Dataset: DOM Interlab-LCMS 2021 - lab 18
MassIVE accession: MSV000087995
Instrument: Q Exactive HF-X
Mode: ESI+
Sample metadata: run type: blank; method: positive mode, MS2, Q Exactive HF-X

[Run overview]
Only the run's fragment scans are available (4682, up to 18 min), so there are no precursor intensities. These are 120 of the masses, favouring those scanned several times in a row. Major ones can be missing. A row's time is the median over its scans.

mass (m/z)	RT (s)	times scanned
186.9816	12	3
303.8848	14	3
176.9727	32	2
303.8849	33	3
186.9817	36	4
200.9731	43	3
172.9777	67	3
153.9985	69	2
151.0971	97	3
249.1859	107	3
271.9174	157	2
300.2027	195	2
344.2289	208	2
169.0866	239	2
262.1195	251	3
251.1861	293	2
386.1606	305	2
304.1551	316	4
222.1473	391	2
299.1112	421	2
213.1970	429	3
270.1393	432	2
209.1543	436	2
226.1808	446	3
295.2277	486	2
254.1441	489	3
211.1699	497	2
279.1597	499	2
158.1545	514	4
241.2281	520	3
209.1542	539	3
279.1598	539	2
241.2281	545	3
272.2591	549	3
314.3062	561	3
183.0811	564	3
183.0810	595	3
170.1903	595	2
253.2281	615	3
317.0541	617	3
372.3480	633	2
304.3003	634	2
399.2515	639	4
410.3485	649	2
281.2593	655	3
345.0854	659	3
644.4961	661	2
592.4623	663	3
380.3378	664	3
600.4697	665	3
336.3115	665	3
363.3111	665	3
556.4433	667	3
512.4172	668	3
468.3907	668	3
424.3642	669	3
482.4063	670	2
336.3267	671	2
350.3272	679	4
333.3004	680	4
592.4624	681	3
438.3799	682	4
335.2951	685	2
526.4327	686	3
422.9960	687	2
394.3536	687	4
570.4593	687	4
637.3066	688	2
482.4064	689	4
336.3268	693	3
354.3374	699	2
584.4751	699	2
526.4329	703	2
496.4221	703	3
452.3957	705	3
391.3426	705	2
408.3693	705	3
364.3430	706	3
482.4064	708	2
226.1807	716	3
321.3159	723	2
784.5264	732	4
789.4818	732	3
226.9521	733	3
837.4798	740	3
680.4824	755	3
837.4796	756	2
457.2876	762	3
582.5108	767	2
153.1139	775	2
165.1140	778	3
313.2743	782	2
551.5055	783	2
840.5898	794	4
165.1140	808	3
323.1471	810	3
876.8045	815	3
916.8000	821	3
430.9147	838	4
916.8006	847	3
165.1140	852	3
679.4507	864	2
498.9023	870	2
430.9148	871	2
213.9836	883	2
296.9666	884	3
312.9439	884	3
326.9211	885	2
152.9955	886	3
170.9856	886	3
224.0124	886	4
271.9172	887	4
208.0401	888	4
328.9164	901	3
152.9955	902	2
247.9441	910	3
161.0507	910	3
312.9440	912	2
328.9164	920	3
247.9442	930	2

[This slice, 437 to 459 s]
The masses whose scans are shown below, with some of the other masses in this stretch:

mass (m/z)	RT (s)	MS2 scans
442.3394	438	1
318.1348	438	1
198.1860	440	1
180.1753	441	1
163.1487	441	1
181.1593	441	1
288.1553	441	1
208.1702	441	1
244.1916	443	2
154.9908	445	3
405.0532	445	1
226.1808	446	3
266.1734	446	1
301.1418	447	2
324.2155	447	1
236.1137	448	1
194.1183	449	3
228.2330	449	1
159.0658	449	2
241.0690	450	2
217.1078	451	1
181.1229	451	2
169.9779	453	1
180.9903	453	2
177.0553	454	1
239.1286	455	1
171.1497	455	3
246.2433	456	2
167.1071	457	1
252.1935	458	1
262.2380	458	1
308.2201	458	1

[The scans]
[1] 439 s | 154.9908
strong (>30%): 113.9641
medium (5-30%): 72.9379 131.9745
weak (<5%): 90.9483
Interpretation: Likely inorganic or metal-containing ion.

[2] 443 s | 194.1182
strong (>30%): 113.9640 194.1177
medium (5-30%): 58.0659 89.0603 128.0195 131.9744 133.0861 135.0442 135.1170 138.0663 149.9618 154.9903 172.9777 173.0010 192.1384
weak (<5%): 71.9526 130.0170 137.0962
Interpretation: Mass differences fit C3H9N to 135.0442. Likely formula C11H15NO2 ([M+H]+, ion C11H16NO2+).

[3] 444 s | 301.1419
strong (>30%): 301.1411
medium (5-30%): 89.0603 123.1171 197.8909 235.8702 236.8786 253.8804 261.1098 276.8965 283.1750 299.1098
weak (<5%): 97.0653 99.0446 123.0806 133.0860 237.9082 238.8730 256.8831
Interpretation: Tentative composition C16H22NaO4+. This scan alone may not settle the call.

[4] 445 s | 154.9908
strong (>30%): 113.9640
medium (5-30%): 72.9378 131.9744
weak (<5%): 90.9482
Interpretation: Likely inorganic or metal-containing ion.

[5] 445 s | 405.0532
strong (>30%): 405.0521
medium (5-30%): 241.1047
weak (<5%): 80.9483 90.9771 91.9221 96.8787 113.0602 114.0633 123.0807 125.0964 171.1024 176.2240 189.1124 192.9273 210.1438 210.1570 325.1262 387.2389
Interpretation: Low-mass fragments fit 171.1024 C9H15O3+, 125.0964 C8H13O+, 123.0807 C8H11O+, 113.0602 C6H9O2+. Tentative formulas, best first: C20H22BrO2S+, score 0.25. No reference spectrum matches.

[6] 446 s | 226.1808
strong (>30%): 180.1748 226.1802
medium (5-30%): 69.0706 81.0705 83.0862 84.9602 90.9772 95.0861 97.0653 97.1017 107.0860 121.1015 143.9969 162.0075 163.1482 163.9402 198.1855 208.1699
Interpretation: Mass differences fit H2O to 208.1699, CO to 198.1855, CH2O2 to 180.1748. Tentative composition C13H24NO2+.

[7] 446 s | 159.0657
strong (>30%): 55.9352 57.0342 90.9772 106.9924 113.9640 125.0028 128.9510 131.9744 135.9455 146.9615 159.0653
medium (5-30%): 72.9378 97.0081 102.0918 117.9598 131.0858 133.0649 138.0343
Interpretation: The ion is C7H11O4+. May be an in-source fragment. Much of the strong signal is not assigned to this ion.

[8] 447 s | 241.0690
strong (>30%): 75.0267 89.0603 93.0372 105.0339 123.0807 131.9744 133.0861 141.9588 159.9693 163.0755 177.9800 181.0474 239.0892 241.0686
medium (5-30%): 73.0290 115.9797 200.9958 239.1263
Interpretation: Mass differences fit C2H4O2 to 181.0474. The ion is C9H14NaO6+.

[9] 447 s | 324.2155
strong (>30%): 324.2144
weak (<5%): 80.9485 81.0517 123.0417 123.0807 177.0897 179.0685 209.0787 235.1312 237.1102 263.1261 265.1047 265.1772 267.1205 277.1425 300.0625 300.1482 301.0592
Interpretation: Low-mass fragments fit 123.0807 C8H11O+. No formula scored well. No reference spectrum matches.

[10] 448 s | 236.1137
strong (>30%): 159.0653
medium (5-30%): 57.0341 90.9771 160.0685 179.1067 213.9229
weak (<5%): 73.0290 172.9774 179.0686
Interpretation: Tentatively triacetin, CC(=O)OCC(COC(C)=O)OC(C)=O or a related isomer (C9H14O6, [M+NH4]+).
Chance of each structure for C9H14O6 [M+NH4]+:
- triacetin, CC(=O)OCC(COC(C)=O)OC(C)=O, p=45%
- not listed, p=55%

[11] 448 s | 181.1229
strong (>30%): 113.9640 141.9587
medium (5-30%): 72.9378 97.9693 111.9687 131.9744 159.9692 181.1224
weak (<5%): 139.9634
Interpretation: Likely inorganic or metal-containing ion.

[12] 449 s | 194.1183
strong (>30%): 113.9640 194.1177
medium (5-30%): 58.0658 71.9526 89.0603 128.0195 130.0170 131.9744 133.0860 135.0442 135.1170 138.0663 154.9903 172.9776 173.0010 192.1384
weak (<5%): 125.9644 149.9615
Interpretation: Mass differences fit C3H9N to 135.0442. Likely formula C11H15NO2 ([M+H]+, ion C11H16NO2+).

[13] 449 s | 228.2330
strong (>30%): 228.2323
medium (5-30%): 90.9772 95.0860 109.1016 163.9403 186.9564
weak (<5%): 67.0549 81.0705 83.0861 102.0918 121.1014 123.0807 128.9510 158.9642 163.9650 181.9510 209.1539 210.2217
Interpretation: Mass differences fit H2O to 210.2217. Tentative composition C14H30NO+.

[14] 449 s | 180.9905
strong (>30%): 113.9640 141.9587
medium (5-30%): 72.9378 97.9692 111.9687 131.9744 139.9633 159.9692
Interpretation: Likely inorganic or metal-containing ion.

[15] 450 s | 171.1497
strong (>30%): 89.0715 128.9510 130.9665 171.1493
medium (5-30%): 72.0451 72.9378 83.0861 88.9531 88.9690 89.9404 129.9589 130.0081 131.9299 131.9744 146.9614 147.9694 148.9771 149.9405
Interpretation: Tentative composition C9H19N2O+. This spectrum alone may not be enough to confirm it. Much of the strong signal is not assigned to this ion.

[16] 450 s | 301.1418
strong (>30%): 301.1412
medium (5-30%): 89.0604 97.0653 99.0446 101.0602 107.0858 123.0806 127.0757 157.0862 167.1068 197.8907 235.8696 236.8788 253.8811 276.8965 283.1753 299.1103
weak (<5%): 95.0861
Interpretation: Tentative composition C16H22NaO4+.
Chance of each structure for C16H22O4 [M+Na]+:
- CCCCCCOc1ccc(C(=O)CCC(=O)O)cc1, p=29%
- 5-oxo-5-(4-pentoxyphenyl)pentanoic acid, CCCCCOc1ccc(C(=O)CCCC(=O)O)cc1, p=12%
- not listed, p=59%

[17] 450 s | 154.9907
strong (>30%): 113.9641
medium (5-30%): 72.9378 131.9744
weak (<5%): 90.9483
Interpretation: Likely inorganic or metal-containing ion.

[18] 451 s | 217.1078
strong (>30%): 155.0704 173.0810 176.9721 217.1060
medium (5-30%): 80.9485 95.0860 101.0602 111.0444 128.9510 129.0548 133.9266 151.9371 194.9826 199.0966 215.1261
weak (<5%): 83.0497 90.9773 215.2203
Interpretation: Mass differences fit H2O to 199.0966. Low-mass fragments fit 129.0548 C6H9O3+, 111.0444 C6H7O2+, 101.0602 C5H9O2+, 95.0860 C7H11+, 83.0497 C5H7O+. No formula scored well. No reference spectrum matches.

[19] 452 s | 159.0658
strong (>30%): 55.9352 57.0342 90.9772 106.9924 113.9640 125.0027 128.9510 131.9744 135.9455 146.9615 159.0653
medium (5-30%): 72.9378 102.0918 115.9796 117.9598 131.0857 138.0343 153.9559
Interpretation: The ion is C7H11O4+. May be an in-source fragment. Much of the strong signal is not assigned to this ion.

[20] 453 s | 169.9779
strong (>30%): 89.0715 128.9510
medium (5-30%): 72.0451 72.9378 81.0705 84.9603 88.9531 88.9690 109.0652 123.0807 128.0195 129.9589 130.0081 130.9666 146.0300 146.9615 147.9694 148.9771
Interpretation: Reads as iron adduct ion (FeC4H6N2O2+).

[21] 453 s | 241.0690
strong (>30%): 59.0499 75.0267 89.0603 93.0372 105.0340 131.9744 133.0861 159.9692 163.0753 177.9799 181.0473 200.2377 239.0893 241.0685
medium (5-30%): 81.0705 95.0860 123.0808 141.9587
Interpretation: Mass differences fit C2H4O2 to 181.0473. The ion is C9H14NaO6+.

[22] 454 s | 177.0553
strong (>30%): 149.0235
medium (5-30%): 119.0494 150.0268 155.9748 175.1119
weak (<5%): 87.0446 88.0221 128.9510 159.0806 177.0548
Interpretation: Mass differences fit C2H4 to 149.0235. Tentative composition C10H9O3+. May be an in-source fragment.

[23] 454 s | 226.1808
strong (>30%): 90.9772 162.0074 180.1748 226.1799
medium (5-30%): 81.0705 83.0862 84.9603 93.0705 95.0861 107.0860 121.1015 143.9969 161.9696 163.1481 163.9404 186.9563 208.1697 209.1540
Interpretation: Mass differences fit NH3 to 209.1540, H2O to 208.1697, CH2O2 to 180.1748. Tentative composition C13H24NO2+. This scan alone may not settle the call.

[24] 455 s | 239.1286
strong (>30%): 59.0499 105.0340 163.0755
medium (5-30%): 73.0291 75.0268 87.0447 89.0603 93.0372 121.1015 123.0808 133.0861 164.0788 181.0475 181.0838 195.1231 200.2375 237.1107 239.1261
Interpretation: Likely formula C13H18O4 ([M+H]+, ion C13H19O4+).

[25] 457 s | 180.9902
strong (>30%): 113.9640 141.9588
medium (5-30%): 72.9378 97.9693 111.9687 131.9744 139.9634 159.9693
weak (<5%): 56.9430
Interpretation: Likely inorganic or metal-containing ion.

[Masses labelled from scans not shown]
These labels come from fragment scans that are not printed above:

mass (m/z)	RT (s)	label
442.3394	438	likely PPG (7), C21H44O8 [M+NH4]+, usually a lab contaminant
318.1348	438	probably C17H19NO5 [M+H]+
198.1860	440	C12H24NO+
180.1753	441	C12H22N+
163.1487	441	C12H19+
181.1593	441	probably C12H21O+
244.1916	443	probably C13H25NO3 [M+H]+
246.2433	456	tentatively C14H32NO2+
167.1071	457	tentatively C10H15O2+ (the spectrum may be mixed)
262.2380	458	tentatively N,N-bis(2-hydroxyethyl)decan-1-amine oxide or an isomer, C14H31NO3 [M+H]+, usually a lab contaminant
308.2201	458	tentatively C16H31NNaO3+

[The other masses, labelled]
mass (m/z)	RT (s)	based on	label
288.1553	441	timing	probably [M+2Na-H]+ of the molecule that gives 244.1916 (C13H25NO3)
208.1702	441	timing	probably [M+H-2H2O]+ of the molecule that gives 244.1916 (C13H25NO3)
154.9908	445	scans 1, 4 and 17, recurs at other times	probably an inorganic or metal-containing ion (perhaps background, or a peak's tail)
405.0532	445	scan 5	unknown
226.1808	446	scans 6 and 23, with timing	probably [M+H-H2O]+ of the molecule that gives 244.1916 (C13H25NO3)
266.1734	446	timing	probably [M+Na]+ of the molecule that gives 244.1916 (C13H25NO3)
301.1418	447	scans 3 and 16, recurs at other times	tentatively C16H22NaO4+ (perhaps background, or a peak's tail)
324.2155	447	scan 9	unknown
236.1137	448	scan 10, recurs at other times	tentatively triacetin or an isomer, C9H14O6 [M+NH4]+ (perhaps background, or a peak's tail)
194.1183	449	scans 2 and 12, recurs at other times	probably C11H15NO2 [M+H]+ (perhaps background, or a peak's tail)
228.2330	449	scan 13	tentatively C14H30NO+
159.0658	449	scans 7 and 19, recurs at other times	probably C7H11O4+ (the spectrum may be mixed) (perhaps background, or a peak's tail)
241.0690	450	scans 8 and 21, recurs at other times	probably C9H14NaO6+ (perhaps background, or a peak's tail)
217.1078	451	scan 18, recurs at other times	unknown (perhaps background, or a peak's tail)
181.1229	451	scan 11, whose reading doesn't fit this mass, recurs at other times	unknown (perhaps background, or a peak's tail)
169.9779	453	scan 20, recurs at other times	probably an iron adduct ion (perhaps background, or a peak's tail)
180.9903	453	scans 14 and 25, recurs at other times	probably an inorganic or metal-containing ion (perhaps background, or a peak's tail)
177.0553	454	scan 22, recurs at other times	tentatively C10H9O3+ (perhaps background, or a peak's tail)
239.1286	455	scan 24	probably C13H18O4 [M+H]+
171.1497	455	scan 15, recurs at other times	tentatively C9H19N2O+ (the spectrum may be mixed) (perhaps background, or a peak's tail)
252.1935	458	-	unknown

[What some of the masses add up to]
- At 443 s, 5 masses probably come from one molecule, C13H25NO3: 244.1916 [M+H]+, 266.1734 [M+Na]+, 226.1808 [M+H-H2O]+, 208.1702 [M+H-2H2O]+ and 288.1553 [M+2Na-H]+.